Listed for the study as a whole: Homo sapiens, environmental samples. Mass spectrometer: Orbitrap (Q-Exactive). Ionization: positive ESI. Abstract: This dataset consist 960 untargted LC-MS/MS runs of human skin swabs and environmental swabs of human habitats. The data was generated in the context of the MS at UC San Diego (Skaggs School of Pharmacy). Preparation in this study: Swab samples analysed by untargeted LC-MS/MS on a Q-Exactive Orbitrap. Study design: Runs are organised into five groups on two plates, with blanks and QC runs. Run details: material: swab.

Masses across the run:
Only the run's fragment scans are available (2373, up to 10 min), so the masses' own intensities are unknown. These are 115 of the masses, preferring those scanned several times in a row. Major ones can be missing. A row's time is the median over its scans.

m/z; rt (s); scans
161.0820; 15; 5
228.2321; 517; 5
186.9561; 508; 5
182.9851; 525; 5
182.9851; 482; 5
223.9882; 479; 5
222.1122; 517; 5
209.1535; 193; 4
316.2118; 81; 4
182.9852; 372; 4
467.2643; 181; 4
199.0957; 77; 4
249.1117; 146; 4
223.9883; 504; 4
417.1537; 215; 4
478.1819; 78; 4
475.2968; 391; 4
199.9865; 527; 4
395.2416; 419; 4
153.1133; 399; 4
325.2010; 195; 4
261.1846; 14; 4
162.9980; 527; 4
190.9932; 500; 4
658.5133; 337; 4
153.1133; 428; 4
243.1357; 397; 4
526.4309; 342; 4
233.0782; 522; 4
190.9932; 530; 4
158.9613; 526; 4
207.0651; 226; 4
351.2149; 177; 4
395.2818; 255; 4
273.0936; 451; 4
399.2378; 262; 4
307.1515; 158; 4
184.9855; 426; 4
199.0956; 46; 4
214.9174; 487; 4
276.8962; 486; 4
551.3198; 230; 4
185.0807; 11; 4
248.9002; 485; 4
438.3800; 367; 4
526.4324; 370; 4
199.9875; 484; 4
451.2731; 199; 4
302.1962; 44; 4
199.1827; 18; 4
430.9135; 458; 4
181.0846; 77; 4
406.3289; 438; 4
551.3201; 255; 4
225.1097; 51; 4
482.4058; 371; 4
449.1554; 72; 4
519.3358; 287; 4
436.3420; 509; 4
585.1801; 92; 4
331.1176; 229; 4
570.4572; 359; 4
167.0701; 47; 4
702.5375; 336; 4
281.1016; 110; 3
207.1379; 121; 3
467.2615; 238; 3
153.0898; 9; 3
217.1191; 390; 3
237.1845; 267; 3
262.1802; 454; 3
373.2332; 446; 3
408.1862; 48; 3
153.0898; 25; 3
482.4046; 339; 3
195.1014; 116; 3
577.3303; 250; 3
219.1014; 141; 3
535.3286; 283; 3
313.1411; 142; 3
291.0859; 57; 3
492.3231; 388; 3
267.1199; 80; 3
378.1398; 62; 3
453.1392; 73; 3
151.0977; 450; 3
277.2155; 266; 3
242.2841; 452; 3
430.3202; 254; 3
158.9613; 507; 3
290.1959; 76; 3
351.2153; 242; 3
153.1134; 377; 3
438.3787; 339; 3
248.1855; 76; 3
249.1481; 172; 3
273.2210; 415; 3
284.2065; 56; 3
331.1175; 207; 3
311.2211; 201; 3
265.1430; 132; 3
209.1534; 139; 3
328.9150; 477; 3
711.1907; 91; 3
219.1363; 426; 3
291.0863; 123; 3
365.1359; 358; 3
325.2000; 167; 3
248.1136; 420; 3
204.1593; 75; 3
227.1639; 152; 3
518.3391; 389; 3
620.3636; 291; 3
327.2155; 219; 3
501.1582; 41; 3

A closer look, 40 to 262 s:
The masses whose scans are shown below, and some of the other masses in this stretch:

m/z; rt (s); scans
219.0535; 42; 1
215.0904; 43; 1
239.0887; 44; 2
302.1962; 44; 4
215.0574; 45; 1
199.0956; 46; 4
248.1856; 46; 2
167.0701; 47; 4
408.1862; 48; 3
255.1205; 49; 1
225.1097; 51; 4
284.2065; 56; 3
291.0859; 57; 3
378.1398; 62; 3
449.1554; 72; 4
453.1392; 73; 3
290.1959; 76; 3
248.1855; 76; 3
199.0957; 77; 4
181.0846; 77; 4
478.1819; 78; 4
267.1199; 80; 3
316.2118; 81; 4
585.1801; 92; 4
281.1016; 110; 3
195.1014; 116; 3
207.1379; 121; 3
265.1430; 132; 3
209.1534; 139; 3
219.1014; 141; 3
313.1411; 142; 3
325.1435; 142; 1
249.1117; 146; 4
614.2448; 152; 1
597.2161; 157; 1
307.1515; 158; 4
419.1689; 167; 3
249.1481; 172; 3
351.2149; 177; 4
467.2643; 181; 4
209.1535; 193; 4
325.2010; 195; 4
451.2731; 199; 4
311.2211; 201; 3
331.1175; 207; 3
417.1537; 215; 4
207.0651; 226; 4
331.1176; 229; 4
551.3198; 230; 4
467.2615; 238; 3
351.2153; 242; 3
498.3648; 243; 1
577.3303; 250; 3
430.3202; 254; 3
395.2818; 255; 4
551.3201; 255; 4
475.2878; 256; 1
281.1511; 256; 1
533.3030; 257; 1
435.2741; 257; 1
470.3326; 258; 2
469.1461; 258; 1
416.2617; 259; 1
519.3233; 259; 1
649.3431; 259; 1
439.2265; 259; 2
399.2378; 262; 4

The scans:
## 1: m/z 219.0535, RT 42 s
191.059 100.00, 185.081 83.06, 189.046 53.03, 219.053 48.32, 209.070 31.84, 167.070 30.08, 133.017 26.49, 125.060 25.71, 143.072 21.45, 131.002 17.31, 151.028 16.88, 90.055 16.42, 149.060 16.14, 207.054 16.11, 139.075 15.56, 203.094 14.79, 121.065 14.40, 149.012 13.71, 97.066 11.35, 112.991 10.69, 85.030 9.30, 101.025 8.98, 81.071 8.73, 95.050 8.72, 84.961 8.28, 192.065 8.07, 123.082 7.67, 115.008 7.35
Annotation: Probably not a sample metabolite as such: iron adduct ion, FeC5H15N4O2+. This scan alone may not settle the call. Confidence 0.87.

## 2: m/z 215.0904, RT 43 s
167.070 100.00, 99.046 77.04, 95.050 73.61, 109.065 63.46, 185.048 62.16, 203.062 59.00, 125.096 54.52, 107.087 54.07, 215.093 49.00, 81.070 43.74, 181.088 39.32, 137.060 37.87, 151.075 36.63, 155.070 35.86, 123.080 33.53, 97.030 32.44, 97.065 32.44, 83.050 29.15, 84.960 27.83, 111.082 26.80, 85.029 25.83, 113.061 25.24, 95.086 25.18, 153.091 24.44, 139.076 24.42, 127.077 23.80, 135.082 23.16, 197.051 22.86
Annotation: Composition C10H15O5+; not identified further. This ion alone may not settle the call.

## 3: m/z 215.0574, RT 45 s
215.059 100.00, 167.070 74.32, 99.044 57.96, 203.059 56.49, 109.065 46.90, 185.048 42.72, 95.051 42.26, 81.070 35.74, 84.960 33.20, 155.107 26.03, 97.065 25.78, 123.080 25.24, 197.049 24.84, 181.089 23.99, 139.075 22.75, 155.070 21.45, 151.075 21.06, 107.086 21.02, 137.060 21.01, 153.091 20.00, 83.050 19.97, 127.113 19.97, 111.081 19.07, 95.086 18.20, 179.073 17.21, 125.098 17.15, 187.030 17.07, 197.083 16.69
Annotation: Low-mass fragments fit 137.060 C8H9O2+, 111.081 C7H11O+, 109.065 C7H9O+, 107.086 C8H11+, 99.044 C5H7O2+, 95.086 C7H11+, 83.050 C5H7O+, 81.070 C6H9+.

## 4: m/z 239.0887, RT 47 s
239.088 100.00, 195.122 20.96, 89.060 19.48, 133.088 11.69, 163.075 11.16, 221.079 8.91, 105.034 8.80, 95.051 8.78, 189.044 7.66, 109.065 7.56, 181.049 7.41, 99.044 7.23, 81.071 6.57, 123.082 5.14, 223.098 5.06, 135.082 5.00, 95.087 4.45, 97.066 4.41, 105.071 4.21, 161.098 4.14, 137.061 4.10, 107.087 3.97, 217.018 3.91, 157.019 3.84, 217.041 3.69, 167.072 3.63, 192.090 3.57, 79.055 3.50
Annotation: Composition C10H16NaO5+; not identified further. This scan alone may not settle the call.

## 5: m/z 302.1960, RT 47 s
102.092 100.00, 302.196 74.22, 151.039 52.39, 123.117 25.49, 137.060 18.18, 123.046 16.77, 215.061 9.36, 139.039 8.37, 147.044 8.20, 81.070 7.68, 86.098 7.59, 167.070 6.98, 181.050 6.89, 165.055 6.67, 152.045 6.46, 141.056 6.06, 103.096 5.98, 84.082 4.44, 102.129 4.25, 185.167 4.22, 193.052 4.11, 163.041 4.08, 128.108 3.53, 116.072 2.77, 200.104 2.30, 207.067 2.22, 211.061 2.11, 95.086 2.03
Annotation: Tentatively CC1(C)CC(OC(=O)CCC(=O)O)CC(C)(C)N1CCO (C15H27NO5, [M+H]+). Confidence 0.70.
Assigned peaks:
81.070 = C6H9+
102.092 = C5H12NO+
123.117 = C9H15+
137.060 = C8H9O2+
139.039 = C7H7O3+
147.044 = C9H7O2+
151.039 = C8H7O3+
165.055 = C9H9O3+
302.196 = C15H28NO5+ precursor
Chance of each structure for C15H27NO5 [M+H]+:
CC1(C)CC(OC(=O)CCC(=O)O)CC(C)(C)N1CCO 70%
something else 30%

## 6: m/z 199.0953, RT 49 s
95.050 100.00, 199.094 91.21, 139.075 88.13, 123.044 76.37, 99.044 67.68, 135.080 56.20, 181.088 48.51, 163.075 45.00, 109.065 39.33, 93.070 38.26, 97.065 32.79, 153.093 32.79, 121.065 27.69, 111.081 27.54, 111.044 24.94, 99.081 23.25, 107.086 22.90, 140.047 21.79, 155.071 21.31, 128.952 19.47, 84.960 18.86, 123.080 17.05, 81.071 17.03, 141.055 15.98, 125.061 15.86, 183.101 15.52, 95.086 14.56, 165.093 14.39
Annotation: Precursor loses 2 H2O to 163.075, C2H4O2 to 139.075. Low-mass fragments fit 155.071 C8H11O3+, 141.055 C7H9O3+, 123.044 C7H7O2+, 121.065 C8H9O+, 111.081 C7H11O+, 111.044 C6H7O2+, 109.065 C7H9O+, 107.086 C8H11+, 99.081 C6H11O+, 99.044 C5H7O2+, 97.065 C6H9O+, 95.086 C7H11+, 95.050 C6H7O+, 93.070 C7H9+.

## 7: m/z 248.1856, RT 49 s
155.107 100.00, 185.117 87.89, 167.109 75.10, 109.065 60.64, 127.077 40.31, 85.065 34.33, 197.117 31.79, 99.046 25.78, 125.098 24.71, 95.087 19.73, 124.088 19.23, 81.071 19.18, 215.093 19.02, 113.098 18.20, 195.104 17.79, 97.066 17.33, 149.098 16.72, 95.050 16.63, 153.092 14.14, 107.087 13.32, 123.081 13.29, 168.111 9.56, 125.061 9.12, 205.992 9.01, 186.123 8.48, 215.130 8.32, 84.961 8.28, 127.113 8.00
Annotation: C12H26NO4+; most likely C12H22O4 as [M+NH4]+. No structure assigned.

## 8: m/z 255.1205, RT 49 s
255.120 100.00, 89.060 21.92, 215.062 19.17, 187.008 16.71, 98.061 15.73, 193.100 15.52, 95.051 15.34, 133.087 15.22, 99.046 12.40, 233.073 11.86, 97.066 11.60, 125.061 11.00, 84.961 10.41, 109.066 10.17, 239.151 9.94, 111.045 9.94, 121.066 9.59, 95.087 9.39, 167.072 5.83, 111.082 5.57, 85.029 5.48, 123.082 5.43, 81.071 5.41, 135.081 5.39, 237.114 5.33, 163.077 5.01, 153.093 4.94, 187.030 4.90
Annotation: Ion formula probably C11H20NaO5+. The call may need more than this one scan.

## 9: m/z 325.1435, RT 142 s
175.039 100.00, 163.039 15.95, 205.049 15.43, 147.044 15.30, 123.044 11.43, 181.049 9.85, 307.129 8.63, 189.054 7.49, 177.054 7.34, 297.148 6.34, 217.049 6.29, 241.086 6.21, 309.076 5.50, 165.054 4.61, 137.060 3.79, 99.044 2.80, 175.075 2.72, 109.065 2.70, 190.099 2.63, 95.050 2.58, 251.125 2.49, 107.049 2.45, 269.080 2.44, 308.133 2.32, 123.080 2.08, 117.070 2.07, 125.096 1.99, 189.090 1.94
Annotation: Ion formula probably C20H21O4+. Confidence 0.59.
Assigned peaks:
123.044 = C7H7O2+
147.044 = C9H7O2+
163.039 = C9H7O3+
165.054 = C9H9O3+
175.039 = C10H7O3+
177.054 = C10H9O3+
181.049 = C9H9O4+
189.054 = C11H9O3+
205.049 = C11H9O4+
217.049 = C12H9O4+
241.086 = C15H13O3+ loss of C5H8O
297.148 = C19H21O3+ loss of CO

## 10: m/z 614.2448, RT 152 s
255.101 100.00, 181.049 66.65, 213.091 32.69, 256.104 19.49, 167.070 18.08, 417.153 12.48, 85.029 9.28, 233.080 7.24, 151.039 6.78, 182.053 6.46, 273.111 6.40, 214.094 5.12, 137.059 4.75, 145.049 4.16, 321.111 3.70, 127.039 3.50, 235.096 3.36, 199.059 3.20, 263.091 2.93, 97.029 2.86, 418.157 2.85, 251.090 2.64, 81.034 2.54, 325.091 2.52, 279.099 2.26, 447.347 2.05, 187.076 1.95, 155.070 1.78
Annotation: C28H40NO14+; most likely C28H36O14 as [M+NH4]+. No structure assigned. Confidence 0.96.
Assigned peaks:
85.029 = C4H5O2+
137.059 = C8H9O2+
145.049 = C6H9O4+
151.039 = C8H7O3+
167.070 = C9H11O3+
181.049 = C9H9O4+
213.091 = C14H13O2+
233.080 = C13H13O4+
255.101 = C16H15O3+
273.111 = C16H17O4+
417.153 = C22H25O8+

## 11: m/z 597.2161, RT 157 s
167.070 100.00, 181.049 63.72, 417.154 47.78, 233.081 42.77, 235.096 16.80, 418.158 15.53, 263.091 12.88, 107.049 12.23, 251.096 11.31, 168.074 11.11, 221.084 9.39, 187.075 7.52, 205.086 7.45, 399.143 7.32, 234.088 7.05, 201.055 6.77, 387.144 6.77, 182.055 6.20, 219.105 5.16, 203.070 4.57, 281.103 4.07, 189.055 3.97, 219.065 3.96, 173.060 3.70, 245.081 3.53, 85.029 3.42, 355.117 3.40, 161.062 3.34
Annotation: Appears at about the same time as scan 10, and the two masses fit one molecule, C28H36O14, as [M+NH4]+ there and [M+H]+ here. [M+H]+ of C28H36O14; a weak lead is COc1cc(C(=O)C2COC(c3cc(OC)c(OC4OC(CO)C(O)C(O)C4O)c(OC)c3)C2CO)cc(OC)c1O or something close to it. Confidence 0.51.
Assigned peaks:
107.049 = C7H7O+
167.070 = C9H11O3+
181.049 = C9H9O4+
187.075 = C12H11O2+
201.055 = C12H9O3+
203.070 = C12H11O3+
205.086 = C12H13O3+
233.081 = C13H13O4+
235.096 = C13H15O4+
263.091 = C14H15O5+
387.144 = C21H23O7+
399.143 = C22H23O7+
417.154 = C22H25O8+

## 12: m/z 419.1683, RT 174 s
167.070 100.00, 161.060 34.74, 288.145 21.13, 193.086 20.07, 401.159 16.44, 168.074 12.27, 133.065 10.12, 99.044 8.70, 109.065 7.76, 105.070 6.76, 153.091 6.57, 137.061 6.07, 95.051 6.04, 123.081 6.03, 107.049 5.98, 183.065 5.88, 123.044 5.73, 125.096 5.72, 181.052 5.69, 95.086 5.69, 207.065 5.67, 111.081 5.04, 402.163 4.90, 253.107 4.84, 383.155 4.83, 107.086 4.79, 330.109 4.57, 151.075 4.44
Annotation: C22H27O8+; most likely C22H26O8 as [M+H]+. No structure assigned. Confidence 0.92.
Assigned peaks:
95.086 = C7H11+
99.044 = C5H7O2+
105.070 = C8H9+
107.049 = C7H7O+
107.086 = C8H11+
109.065 = C7H9O+
111.081 = C7H11O+
123.044 = C7H7O2+
133.065 = C9H9O+
151.075 = C9H11O2+
161.060 = C10H9O2+
167.070 = C9H11O3+
183.065 = C9H11O4+
193.086 = C11H13O3+
207.065 = C11H11O4+
253.107 = C13H17O5+
401.159 = C22H25O7+ loss of H2O
Chance of each structure for C22H26O8 [M+H]+:
3,4-bis[(4-hydroxy-3,5-dimethoxyphenyl)methyl]oxolan-2-one, COc1cc(CC2COC(=O)C2Cc2cc(OC)c(O)c(OC)c2)cc(OC)c1O (in silico) 11%
something else 89%

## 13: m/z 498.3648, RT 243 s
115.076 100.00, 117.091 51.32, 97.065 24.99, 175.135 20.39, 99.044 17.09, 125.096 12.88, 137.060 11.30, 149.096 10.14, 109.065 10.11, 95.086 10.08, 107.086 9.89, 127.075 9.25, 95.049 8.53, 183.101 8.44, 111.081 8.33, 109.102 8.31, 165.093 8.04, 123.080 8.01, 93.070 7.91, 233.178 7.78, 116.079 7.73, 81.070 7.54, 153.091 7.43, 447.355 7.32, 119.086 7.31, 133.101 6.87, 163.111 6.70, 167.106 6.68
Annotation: Composition C24H52NO9+; not identified further. Confidence 0.93.
Assigned peaks:
81.070 = C6H9+
93.070 = C7H9+
95.049 = C6H7O+
95.086 = C7H11+
97.065 = C6H9O+
99.044 = C5H7O2+
107.086 = C8H11+
109.065 = C7H9O+
109.102 = C8H13+
111.081 = C7H11O+
115.076 = C6H11O2+
117.091 = C6H13O2+
119.086 = C9H11+
127.075 = C7H11O2+
137.060 = C8H9O2+
163.111 = C11H15O+
167.106 = C10H15O2+
175.135 = C12H17N+•
183.101 = C10H15O3+

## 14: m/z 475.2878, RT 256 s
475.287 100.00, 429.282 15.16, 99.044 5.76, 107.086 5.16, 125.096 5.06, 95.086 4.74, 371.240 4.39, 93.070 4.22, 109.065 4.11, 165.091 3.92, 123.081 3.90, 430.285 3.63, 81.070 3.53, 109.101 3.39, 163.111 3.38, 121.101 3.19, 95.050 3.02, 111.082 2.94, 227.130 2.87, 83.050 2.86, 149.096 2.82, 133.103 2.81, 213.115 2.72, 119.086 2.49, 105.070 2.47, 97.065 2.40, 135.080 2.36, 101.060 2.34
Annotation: Ion formula probably C22H44NaO9+. This ion alone may not settle the call. Confidence 0.68.
Assigned peaks:
81.070 = C6H9+
83.050 = C5H7O+
93.070 = C7H9+
95.050 = C6H7O+
95.086 = C7H11+
97.065 = C6H9O+
99.044 = C5H7O2+
101.060 = C5H9O2+
105.070 = C8H9+
107.086 = C8H11+
109.065 = C7H9O+
109.101 = C8H13+
119.086 = C9H11+
163.111 = C11H15O+
165.091 = C10H13O2+
371.240 = C18H36NaO6+
429.282 = C21H42NaO7+ loss of CH2O2
475.287 = C22H44NaO9+ precursor

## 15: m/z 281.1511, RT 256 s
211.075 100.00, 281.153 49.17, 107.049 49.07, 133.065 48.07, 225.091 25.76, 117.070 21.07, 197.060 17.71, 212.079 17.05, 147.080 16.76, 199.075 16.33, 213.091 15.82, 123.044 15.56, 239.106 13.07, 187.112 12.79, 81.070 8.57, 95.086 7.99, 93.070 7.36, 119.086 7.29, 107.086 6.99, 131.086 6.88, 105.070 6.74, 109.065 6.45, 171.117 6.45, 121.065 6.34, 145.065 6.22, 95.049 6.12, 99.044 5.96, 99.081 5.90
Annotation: Low-mass fragments fit 171.117 C13H15+, 131.086 C10H11+, 123.044 C7H7O2+, 121.065 C8H9O+, 119.086 C9H11+, 117.070 C9H9+, 109.065 C7H9O+, 107.086 C8H11+, 107.049 C7H7O+, 105.070 C8H9+, 99.081 C6H11O+, 99.044 C5H7O2+, 95.086 C7H11+, 95.049 C6H7O+, 93.070 C7H9+, 81.070 C6H9+.

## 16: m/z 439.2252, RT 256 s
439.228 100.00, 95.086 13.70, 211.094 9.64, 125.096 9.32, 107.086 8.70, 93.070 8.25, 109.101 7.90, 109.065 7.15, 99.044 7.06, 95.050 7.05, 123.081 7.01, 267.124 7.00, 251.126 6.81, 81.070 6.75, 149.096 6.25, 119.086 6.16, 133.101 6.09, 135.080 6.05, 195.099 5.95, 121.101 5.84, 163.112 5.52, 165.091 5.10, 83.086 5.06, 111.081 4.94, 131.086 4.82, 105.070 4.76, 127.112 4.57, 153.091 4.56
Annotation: Low-mass fragments fit 163.112 C11H15O+, 131.086 C10H11+, 127.112 C8H15O+, 119.086 C9H11+, 111.081 C7H11O+, 109.101 C8H13+, 109.065 C7H9O+, 107.086 C8H11+, 105.070 C8H9+, 99.044 C5H7O2+, 95.086 C7H11+, 95.050 C6H7O+, 93.070 C7H9+, 81.070 C6H9+.

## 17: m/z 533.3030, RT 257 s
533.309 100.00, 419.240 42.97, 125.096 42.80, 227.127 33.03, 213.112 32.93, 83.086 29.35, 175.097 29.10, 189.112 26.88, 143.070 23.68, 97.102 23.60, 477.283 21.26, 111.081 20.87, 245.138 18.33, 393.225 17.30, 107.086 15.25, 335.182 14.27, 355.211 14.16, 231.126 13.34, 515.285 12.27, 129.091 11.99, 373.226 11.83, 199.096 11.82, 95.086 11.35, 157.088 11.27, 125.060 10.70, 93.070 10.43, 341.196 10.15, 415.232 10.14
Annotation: Low-mass fragments fit 143.070 C7H11O3+, 129.091 C7H13O2+, 125.060 C7H9O2+, 111.081 C7H11O+, 107.086 C8H11+, 97.102 C7H13+, 95.086 C7H11+, 93.070 C7H9+, 83.086 C6H11+.

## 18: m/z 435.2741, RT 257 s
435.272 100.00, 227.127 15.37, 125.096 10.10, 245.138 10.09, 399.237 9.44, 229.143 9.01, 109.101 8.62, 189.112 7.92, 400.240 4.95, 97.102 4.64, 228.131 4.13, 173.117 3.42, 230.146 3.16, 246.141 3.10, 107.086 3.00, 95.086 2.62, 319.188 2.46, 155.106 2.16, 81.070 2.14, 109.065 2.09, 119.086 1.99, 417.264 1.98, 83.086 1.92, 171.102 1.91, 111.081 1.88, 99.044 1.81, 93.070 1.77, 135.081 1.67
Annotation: Ion formula probably C25H39O6+. The call may need more than this one scan. Confidence 0.55.
Assigned peaks:
81.070 = C6H9+
83.086 = C6H11+
93.070 = C7H9+
95.086 = C7H11+
97.102 = C7H13+
99.044 = C5H7O2+
107.086 = C8H11+
109.065 = C7H9O+
109.101 = C8H13+
111.081 = C7H11O+
119.086 = C9H11+
155.106 = C9H15O2+
171.102 = C9H15O3+
173.117 = C9H17O3+
189.112 = C9H17O4+
227.127 = C12H19O4+
229.143 = C12H21O4+
245.138 = C12H21O5+
417.264 = C25H37O5+ loss of H2O
435.272 = C25H39O6+ precursor

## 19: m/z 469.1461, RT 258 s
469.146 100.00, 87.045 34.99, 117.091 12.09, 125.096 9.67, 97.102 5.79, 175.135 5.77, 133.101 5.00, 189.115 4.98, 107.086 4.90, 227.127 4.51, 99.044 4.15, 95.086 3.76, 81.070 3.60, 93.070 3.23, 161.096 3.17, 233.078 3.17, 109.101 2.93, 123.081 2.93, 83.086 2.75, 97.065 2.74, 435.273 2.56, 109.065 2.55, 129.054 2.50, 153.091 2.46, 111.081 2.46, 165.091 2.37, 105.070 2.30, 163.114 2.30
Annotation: Ion formula probably C23H26NaO9+. Confidence 0.67.
Assigned peaks:
81.070 = C6H9+
83.086 = C6H11+
87.045 = C4H7O2+
93.070 = C7H9+
95.086 = C7H11+
97.065 = C6H9O+
97.102 = C7H13+
99.044 = C5H7O2+
105.070 = C8H9+
107.086 = C8H11+
109.065 = C7H9O+
109.101 = C8H13+
111.081 = C7H11O+
117.091 = C6H13O2+
129.054 = C6H9O3+
161.096 = C11H13O+
165.091 = C10H13O2+
227.127 = C12H19O4+
233.078 = C11H14NaO4+
469.146 = C23H26NaO9+ precursor

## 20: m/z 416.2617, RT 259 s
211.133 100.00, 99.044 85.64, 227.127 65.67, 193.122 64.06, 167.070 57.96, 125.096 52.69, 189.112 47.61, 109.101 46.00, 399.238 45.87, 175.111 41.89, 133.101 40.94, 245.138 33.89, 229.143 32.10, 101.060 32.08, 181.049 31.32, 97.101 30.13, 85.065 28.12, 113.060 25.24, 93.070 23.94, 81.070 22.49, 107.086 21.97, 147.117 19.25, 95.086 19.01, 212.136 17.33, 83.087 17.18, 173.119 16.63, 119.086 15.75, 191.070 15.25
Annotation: C21H38NO7+; most likely C21H34O7 as [M+NH4]+. No structure assigned. Confidence 0.86.
Assigned peaks:
81.070 = C6H9+
85.065 = C5H9O+
93.070 = C7H9+
95.086 = C7H11+
97.101 = C7H13+
99.044 = C5H7O2+
101.060 = C5H9O2+
107.086 = C8H11+
109.101 = C8H13+
113.060 = C6H9O2+
119.086 = C9H11+
147.117 = C11H15+
167.070 = C9H11O3+
173.119 = C12H15N+•
175.111 = C12H15O+
181.049 = C9H9O4+
189.112 = C9H17O4+
191.070 = C11H11O3+
193.122 = C12H17O2+
211.133 = C12H19O3+
227.127 = C12H19O4+
229.143 = C12H21O4+
245.138 = C12H21O5+
399.238 = C21H35O7+ loss of NH3

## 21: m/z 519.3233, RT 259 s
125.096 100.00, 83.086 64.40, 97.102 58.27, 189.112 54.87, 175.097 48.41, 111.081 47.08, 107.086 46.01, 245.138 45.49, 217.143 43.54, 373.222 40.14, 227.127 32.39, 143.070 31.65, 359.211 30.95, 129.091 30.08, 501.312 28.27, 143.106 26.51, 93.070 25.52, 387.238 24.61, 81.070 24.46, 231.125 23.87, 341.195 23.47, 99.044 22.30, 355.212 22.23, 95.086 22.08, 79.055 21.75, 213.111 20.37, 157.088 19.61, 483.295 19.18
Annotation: Precursor loses H2O to 501.312. Low-mass fragments fit 143.106 C8H15O2+, 143.070 C7H11O3+, 129.091 C7H13O2+, 111.081 C7H11O+, 107.086 C8H11+, 99.044 C5H7O2+, 97.102 C7H13+, 95.086 C7H11+, 93.070 C7H9+, 83.086 C6H11+, 81.070 C6H9+, 79.055 C6H7+.

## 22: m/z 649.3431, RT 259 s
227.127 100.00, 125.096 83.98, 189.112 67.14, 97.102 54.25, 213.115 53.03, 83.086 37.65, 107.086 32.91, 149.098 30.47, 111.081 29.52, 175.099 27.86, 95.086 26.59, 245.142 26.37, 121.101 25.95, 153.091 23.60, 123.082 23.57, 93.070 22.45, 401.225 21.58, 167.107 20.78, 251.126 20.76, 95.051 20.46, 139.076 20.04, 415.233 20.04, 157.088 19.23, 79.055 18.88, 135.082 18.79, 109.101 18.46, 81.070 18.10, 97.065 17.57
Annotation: Ion formula probably C31H53O14+. This ion alone may not settle the call. Confidence 0.52.
Assigned peaks:
79.055 = C6H7+
81.070 = C6H9+
83.086 = C6H11+
93.070 = C7H9+
95.086 = C7H11+
97.065 = C6H9O+
97.102 = C7H13+
107.086 = C8H11+
109.101 = C8H13+
111.081 = C7H11O+
139.076 = C8H11O2+
167.107 = C10H15O2+
189.112 = C9H17O4+
227.127 = C12H19O4+
415.233 = C21H35O8+

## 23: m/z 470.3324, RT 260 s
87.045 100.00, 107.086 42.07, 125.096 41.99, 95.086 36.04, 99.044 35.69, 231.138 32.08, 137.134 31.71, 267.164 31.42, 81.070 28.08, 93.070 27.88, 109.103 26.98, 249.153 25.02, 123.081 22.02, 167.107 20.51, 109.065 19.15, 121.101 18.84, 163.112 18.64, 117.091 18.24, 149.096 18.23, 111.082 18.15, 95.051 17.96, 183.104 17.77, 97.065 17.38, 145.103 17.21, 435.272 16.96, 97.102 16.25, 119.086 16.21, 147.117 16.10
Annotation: Ion formula probably C22H48NO9+. This ion alone may not settle the call. Confidence 0.50.
Assigned peaks:
81.070 = C6H9+
87.045 = C4H7O2+
93.070 = C7H9+
95.086 = C7H11+
97.065 = C6H9O+
97.102 = C7H13+
99.044 = C5H7O2+
107.086 = C8H11+
109.065 = C7H9O+
117.091 = C6H13O2+
119.086 = C9H11+
147.117 = C11H15+
163.112 = C11H15O+
167.107 = C10H15O2+
183.104 = C13H13N+•
231.138 = C15H19O2+

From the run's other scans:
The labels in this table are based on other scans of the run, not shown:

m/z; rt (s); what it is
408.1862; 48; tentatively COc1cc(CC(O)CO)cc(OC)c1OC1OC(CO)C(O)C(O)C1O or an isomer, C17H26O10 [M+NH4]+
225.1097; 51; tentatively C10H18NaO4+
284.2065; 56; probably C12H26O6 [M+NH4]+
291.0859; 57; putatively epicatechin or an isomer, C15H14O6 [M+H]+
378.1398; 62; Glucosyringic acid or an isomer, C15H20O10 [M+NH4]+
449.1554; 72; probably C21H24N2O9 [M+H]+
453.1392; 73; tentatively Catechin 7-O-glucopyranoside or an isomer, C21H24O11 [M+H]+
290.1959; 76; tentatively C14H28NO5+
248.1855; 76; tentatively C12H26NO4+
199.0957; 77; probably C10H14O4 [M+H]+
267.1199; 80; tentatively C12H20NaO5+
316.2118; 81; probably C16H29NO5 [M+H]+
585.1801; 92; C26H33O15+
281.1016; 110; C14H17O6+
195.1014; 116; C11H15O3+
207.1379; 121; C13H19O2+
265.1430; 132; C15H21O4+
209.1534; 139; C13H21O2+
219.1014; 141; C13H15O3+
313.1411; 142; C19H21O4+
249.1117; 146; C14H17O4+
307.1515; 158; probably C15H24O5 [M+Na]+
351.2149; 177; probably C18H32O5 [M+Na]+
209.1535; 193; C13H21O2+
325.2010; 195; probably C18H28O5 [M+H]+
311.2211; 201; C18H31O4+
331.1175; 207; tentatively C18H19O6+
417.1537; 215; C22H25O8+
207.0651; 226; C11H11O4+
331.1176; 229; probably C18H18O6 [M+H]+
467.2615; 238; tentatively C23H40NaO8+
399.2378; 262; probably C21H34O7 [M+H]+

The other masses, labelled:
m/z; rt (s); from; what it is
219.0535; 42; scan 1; probably an iron adduct ion
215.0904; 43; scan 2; probably C10H15O5+
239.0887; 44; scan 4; probably C10H16NaO5+
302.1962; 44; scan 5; tentatively CC1(C)CC(OC(=O)CCC(=O)O)CC(C)(C)N1CCO, C15H27NO5 [M+H]+, usually a lab contaminant
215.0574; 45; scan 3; unlabelled
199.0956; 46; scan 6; unlabelled
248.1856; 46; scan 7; probably C12H22O4 [M+NH4]+
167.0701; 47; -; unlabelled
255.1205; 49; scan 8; tentatively C11H20NaO5+
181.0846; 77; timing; probably [M+H-H2O]+ of the molecule that gives 199.0957 (C10H14O4)
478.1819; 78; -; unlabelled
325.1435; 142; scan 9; tentatively C20H21O4+
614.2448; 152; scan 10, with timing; probably [M+NH4]+ of the molecule that gives 597.2161 (C28H36O14)
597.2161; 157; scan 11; tentatively COc1cc(C(=O)C2COC(c3cc(OC)c(OC4OC(CO)C(O)C(O)C4O)c(OC)c3)C2CO)cc(OC)c1O or an isomer, C28H36O14 [M+H]+
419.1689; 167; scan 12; probably C22H26O8 [M+H]+
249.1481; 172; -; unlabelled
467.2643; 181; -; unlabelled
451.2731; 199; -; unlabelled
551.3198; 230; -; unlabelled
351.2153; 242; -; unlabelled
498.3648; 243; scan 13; C24H52NO9+
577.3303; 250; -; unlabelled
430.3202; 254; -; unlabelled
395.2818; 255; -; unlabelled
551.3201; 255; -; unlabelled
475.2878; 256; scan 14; tentatively C22H44NaO9+
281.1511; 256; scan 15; unlabelled
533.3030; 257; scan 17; unlabelled
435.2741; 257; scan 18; tentatively C25H39O6+
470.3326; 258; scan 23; tentatively C22H48NO9+
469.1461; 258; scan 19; tentatively C23H26NaO9+
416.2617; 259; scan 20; probably C21H34O7 [M+NH4]+
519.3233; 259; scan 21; unlabelled
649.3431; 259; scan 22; tentatively C31H53O14+
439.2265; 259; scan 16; unlabelled

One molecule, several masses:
- At 77 s, 2 masses probably come from one molecule, C10H14O4: 199.0957 [M+H]+ and 181.0846 [M+H-H2O]+.
- At 157 s, 2 masses probably come from one molecule, tentatively COc1cc(C(=O)C2COC(c3cc(OC)c(OC4OC(CO)C(O)C(O)C4O)c(OC)c3)C2CO)cc(OC)c1O or an isomer (C28H36O14): 597.2161 [M+H]+ and 614.2448 [M+NH4]+.